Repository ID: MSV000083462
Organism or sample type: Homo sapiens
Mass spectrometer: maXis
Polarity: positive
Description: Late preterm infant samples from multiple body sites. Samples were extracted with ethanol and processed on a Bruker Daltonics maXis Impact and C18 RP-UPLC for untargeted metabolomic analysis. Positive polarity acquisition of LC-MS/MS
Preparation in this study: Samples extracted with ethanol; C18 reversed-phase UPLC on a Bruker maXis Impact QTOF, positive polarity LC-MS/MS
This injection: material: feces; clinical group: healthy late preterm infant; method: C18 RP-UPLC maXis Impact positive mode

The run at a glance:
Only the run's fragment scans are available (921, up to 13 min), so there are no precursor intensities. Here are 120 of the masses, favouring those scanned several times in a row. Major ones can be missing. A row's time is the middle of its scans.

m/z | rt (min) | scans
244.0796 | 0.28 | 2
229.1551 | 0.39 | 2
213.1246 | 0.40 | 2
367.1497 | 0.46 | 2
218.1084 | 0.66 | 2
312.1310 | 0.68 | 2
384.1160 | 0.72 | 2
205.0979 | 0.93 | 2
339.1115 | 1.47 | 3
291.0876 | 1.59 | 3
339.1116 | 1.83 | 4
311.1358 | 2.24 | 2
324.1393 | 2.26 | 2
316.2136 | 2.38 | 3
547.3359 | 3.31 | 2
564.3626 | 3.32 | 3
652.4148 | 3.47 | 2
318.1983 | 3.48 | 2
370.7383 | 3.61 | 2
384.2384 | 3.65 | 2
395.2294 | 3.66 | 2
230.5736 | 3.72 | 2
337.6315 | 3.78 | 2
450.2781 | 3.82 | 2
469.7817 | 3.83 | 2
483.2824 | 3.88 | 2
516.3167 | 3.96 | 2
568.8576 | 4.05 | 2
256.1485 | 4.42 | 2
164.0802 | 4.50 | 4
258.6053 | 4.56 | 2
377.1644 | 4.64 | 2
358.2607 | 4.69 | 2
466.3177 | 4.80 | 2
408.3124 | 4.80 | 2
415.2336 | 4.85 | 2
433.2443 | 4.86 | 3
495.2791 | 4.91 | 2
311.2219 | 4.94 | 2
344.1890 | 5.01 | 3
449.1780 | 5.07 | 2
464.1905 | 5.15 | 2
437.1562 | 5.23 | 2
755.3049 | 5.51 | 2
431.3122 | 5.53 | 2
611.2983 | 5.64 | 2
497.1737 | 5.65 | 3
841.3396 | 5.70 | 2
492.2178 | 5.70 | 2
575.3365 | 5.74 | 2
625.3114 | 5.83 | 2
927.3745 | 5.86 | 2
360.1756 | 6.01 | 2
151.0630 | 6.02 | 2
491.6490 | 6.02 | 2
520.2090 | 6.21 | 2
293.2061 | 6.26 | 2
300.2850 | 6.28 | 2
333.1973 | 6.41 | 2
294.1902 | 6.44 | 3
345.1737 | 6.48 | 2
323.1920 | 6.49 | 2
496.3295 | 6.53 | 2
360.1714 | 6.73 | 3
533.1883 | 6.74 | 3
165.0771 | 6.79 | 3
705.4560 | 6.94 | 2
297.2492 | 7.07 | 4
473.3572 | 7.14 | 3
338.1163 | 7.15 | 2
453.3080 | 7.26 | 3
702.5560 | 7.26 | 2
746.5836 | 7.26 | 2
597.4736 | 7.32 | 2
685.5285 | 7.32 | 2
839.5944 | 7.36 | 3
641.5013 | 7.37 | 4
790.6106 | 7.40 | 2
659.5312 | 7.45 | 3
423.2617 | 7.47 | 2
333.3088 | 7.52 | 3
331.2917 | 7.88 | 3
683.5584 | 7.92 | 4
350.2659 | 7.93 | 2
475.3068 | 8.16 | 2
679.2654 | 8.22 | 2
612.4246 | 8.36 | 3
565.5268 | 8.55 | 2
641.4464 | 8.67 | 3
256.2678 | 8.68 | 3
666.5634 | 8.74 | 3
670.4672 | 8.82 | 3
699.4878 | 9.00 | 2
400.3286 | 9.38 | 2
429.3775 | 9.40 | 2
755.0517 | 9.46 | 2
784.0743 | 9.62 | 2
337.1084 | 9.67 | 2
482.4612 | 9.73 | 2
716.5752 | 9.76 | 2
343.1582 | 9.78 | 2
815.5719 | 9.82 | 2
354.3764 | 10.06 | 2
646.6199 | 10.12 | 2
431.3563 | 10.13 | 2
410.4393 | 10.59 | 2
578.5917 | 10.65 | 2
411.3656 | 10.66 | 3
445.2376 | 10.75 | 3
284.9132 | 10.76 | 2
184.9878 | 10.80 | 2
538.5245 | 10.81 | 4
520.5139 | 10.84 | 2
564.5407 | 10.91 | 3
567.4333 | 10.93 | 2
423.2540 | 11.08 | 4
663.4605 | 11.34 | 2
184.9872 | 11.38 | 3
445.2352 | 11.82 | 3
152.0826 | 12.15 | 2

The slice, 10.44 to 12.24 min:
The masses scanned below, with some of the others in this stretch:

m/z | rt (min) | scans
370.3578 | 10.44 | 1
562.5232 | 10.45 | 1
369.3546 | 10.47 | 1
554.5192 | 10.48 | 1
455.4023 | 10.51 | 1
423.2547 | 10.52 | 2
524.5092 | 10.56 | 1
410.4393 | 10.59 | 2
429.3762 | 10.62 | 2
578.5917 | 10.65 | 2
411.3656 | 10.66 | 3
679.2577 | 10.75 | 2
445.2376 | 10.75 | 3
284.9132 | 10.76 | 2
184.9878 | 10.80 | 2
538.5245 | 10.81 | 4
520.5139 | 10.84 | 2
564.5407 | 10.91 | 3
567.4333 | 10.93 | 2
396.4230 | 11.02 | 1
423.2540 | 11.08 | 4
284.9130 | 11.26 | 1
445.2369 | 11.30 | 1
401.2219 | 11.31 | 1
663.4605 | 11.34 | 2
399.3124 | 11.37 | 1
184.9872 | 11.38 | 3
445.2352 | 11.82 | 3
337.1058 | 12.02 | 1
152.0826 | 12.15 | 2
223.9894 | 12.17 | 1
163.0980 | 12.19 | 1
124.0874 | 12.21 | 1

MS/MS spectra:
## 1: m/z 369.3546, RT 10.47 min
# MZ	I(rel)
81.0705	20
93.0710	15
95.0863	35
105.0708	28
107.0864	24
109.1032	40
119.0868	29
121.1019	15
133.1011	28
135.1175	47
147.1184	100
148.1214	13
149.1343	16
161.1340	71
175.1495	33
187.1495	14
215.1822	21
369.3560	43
Composition C27H45+; not identified further.
Fragment ions:
- 81.0705: C6H9+
- 93.0710: C7H9+
- 95.0863: C7H11+
- 105.0708: C8H9+
- 107.0864: C8H11+
- 109.1032: C8H13+
- 119.0868: C9H11+
- 121.1019: C9H13+
- 133.1011: C10H13+
- 135.1175: C10H15+
- 147.1184: C11H15+
- 149.1343: C11H17+
- 161.1340: C12H17+
- 175.1495: C13H19+
- 187.1495: C14H19+
- 215.1822: C16H23+
- 369.3560: C27H45+ precursor

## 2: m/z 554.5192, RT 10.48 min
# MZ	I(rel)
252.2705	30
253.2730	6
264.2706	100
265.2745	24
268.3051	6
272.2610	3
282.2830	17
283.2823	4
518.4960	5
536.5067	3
Likely formula C34H67NO4 ([M+H]+, ion C34H68NO4+).
Fragment ions:
- 252.2705: C17H34N+
- 264.2706: C18H34N+
- 282.2830: C18H36NO+
- 518.4960: C34H64NO2+ (2 H2O lost)

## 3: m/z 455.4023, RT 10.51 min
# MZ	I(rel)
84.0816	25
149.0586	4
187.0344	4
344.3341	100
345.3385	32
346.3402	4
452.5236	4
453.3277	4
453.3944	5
Candidate ion formulas, none certain: C30H51N2O+, score 0.54. The first would be C30H50N2O as [M+H]+. Assuming C30H51N2O+: fragments: 344.3341 C24H42N+, 84.0816 C5H10N+. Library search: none.

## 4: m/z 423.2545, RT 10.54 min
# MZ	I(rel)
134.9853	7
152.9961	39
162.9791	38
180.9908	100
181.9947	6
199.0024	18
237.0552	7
Likely formula C20H39O7P ([M+H]+, ion C20H40O7P+). A better scan would help confirm this.
Fragment ions:
- 134.9853: C3H4O4P+
- 152.9961: C3H6O5P+
- 162.9791: C4H4O5P+
- 180.9908: C4H6O6P+
- 237.0552: C8H14O6P+
Candidates for C20H39O7P [M+H]+, with the chance of each:
- dibutyl 2-dibutoxyphosphorylbutanedioate, CCCCOC(=O)CC(C(=O)OCCCC)P(=O)(OCCCC)OCCCC 26%
- (1,4-dioctoxy-1,4-dioxobutan-2-yl)phosphonic acid, CCCCCCCCOC(=O)CC(C(=O)OCCCCCCCC)P(=O)(O)O 10%
- something else 64%

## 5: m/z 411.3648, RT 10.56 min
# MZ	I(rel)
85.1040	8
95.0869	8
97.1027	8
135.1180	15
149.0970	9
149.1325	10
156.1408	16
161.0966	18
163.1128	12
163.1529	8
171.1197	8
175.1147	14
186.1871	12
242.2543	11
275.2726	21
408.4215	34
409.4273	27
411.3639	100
Likely formula C29H46O ([M+H]+, ion C29H47O+). A better scan would help confirm this.
Fragment ions:
- 95.0869: C7H11+
- 97.1027: C7H13+
- 135.1180: C10H15+
- 149.0970: C10H13O+
- 149.1325: C11H17+
- 161.0966: C11H13O+
- 163.1128: C11H15O+
- 171.1197: C13H15+
- 175.1147: C12H15O+
- 275.2726: C20H35+
- 411.3639: C29H47O+ precursor
Candidates for C29H46O [M+H]+, with the chance of each:
- Stigmasta-4,6-dien-3-one, CCC(CCC(C)C1CCC2C3C=CC4=CC(=O)CCC4(C)C3CCC12C)C(C)C 35%
- Stigmasta-3,5-dien-7-one, CCC(CCC(C)C1CCC2C3C(=O)C=C4C=CCCC4(C)C3CCC12C)C(C)C 6%
- something else 59%

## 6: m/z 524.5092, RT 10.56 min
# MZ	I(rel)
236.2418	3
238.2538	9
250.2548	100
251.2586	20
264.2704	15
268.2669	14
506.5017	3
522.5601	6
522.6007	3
Likely formula C33H65NO3 ([M+H]+, ion C33H66NO3+). Likely class: Sphingolipids.
Fragment ions:
- 238.2538: C16H32N+
- 250.2548: C17H32N+
- 264.2704: C18H34N+
- 268.2669: C17H34NO+

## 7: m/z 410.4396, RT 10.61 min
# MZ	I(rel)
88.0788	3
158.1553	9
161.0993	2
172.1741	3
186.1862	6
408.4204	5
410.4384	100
Likely formula C27H55NO ([M+H]+, ion C27H56NO+).
Fragment ions:
- 158.1553: C9H20NO+
- 186.1862: C11H24NO+
- 410.4384: C27H56NO+ precursor
Candidates for C27H55NO [M+H]+, with the chance of each:
- N-octadecylnonanamide, CCCCCCCCCCCCCCCCCCNC(=O)CCCCCCCC 28%
- CCCCCCCCCCCCCCCCCCCCCCCCC(=O)N(C)C (in silico) 3%
- something else 69%

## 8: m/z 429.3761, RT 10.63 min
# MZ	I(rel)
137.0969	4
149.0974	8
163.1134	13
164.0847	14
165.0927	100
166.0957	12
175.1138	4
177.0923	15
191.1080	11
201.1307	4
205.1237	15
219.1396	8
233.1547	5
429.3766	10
Likely formula C29H48O2 ([M+H]+, ion C29H49O2+).
Fragment ions:
- 137.0969: C9H13O+
- 149.0974: C10H13O+
- 163.1134: C11H15O+
- 165.0927: C10H13O2+
- 177.0923: C11H13O2+
- 191.1080: C12H15O2+
- 205.1237: C13H17O2+
- 219.1396: C14H19O2+
- 233.1547: C15H21O2+
- 429.3766: C29H49O2+ precursor

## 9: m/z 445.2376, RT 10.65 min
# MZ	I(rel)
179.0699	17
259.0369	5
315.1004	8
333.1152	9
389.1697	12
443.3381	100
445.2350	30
Ion formula probably C20H39NaO7P+. Much of the strong signal is not assigned to this ion.

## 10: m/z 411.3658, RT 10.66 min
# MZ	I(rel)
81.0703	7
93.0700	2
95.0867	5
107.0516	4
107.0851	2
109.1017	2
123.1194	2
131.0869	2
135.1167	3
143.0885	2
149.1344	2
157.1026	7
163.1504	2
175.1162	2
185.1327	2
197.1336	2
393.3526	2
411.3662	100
Ion formula probably C29H47O+. Likely class: Steroids and steroid derivatives.
Fragment ions:
- 81.0703: C6H9+
- 93.0700: C7H9+
- 95.0867: C7H11+
- 107.0516: C7H7O+
- 107.0851: C8H11+
- 109.1017: C8H13+
- 123.1194: C9H15+
- 131.0869: C10H11+
- 135.1167: C10H15+
- 149.1344: C11H17+
- 157.1026: C12H13+
- 163.1504: C12H19+
- 185.1327: C14H17+
- 197.1336: C15H17+
- 393.3526: C29H45+ (H2O lost)
- 411.3662: C29H47O+ precursor
Candidates for C29H46O [M+H]+, with the chance of each:
- 4,4-Dimethylcholesta-8,14,24-trienol, CC(C)=CCCC(C)C1CC=C2C3=C(CCC21C)C1(C)CCC(O)C(C)(C)C1CC3 7%
- C=C(C)C(=C)CCC(C)C1CCC2C3CC(OC)C45CC4CCC5(C)C3CCC12C 3%
- something else 90%

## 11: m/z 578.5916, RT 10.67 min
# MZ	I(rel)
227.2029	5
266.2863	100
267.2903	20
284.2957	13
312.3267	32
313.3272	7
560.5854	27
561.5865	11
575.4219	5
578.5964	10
Likely formula C38H75NO2 ([M+H]+, ion C38H76NO2+).
Fragment ions:
- 227.2029: C14H27O2+
- 266.2863: C18H36N+
- 284.2957: C18H38NO+
- 312.3267: C20H42NO+
- 560.5854: C38H74NO+ (H2O lost)
- 578.5964: C38H76NO2+ precursor
Candidates for C38H75NO2 [M+H]+, with the chance of each:
- N-[(E,2S,3R)-3-hydroxyoctadec-4-en-2-yl]icosanamide, CCCCCCCCCCCCCC=CC(O)C(C)NC(=O)CCCCCCCCCCCCCCCCCCC 22%
- something else 78%

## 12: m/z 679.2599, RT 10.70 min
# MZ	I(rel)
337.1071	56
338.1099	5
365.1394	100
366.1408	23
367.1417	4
Candidate ion formulas, none certain: C33H43O15+, score 0.27; C28H43N2O17+, score 0.10. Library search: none.

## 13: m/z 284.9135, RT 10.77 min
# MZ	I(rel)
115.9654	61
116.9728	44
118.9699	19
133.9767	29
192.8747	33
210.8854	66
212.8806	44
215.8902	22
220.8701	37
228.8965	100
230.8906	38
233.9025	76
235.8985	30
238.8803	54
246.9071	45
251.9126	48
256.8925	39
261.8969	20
Reads as inorganic or metal-containing ion.

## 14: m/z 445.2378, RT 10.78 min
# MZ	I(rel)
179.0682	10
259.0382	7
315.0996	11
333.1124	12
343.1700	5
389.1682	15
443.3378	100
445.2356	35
Ion formula probably C20H39NaO7P+.

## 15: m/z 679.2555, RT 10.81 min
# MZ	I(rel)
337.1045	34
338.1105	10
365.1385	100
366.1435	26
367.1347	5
Candidate ion formulas, none certain: C40H39O10+, score 0.16. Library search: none.

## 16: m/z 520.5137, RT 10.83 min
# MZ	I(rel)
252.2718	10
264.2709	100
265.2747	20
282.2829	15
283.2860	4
Fragments are those of a ceramide. Mass fits Cer 18:1;O2/16:0, C34H67NO3, as [M+H-H2O]+. Double-bond positions are not determined.
Fragment ions:
- 252.2718: C17H34N+
- 264.2709: C18H34N+
- 282.2829: C18H36NO+

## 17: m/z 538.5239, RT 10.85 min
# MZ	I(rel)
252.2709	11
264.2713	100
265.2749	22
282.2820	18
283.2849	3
Appears at about the same time as scan 16, and together they fit one molecule, C34H67NO3, as [M+H-H2O]+ there and [M+H]+ here. The fragments point to ceramide: Cer 18:1;O2/16:0, C34H67NO3, [M+H]+.
Fragment ions:
- 252.2709: C17H34N+
- 264.2713: C18H34N+
- 282.2820: C18H36NO+

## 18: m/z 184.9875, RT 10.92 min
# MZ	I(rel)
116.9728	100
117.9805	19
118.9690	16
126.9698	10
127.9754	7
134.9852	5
Reads as inorganic or metal-containing ion.

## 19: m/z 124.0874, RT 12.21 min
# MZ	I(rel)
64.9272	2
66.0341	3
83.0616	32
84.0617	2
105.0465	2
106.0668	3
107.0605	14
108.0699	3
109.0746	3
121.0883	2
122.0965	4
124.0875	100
Composition C6H10N3+; not identified further.
Fragment ions:
- 66.0341: C4H4N+ (C2H6N2 lost)
- 83.0616: C4H7N2+ (C2H3N lost)
- 107.0605: C6H7N2+ (NH3 lost)
- 124.0875: C6H10N3+ precursor

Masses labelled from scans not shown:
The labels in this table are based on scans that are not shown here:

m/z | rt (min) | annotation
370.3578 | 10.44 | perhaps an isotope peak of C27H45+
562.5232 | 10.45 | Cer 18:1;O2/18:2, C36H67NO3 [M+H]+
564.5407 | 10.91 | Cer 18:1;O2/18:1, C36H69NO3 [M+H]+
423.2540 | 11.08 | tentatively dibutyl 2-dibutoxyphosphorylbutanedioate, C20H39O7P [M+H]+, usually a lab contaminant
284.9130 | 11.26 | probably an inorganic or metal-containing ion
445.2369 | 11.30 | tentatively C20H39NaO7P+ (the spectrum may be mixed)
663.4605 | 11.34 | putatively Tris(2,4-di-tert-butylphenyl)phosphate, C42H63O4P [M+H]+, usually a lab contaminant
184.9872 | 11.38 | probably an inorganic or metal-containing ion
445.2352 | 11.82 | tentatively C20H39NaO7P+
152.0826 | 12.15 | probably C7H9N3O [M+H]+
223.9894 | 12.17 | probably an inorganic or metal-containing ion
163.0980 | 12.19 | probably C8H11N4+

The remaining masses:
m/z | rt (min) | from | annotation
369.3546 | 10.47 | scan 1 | C27H45+
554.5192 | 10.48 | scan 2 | probably C34H67NO4 [M+H]+
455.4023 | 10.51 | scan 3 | unlabelled
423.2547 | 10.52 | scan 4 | probably C20H39O7P [M+H]+
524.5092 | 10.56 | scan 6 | probably C33H65NO3 [M+H]+
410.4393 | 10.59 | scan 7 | probably C27H55NO [M+H]+
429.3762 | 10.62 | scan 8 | probably C29H48O2 [M+H]+
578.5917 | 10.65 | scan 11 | probably C38H75NO2 [M+H]+
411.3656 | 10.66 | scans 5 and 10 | probably C29H46O [M+H]+
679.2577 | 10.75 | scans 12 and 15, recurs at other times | unlabelled (perhaps background, or a peak's tail)
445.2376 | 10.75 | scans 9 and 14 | tentatively C20H39NaO7P+ (the spectrum may be mixed)
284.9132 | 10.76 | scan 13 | probably an inorganic or metal-containing ion
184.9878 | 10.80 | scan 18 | probably an inorganic or metal-containing ion
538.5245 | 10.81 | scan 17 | Cer 18:1;O2/16:0, C34H67NO3 [M+H]+
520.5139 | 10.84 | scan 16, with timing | probably [M+H-H2O]+ of the molecule that gives 538.5245 (Cer 18:1;O2/16:0)
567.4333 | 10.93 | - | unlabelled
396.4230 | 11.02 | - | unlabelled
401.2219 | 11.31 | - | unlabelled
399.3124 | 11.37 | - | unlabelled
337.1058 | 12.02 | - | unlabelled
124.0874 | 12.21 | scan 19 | C6H10N3+

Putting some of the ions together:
- At 10.81 min, 2 masses probably come from one molecule, Cer 18:1;O2/16:0 (C34H67NO3): 538.5245 [M+H]+ and 520.5139 [M+H-H2O]+.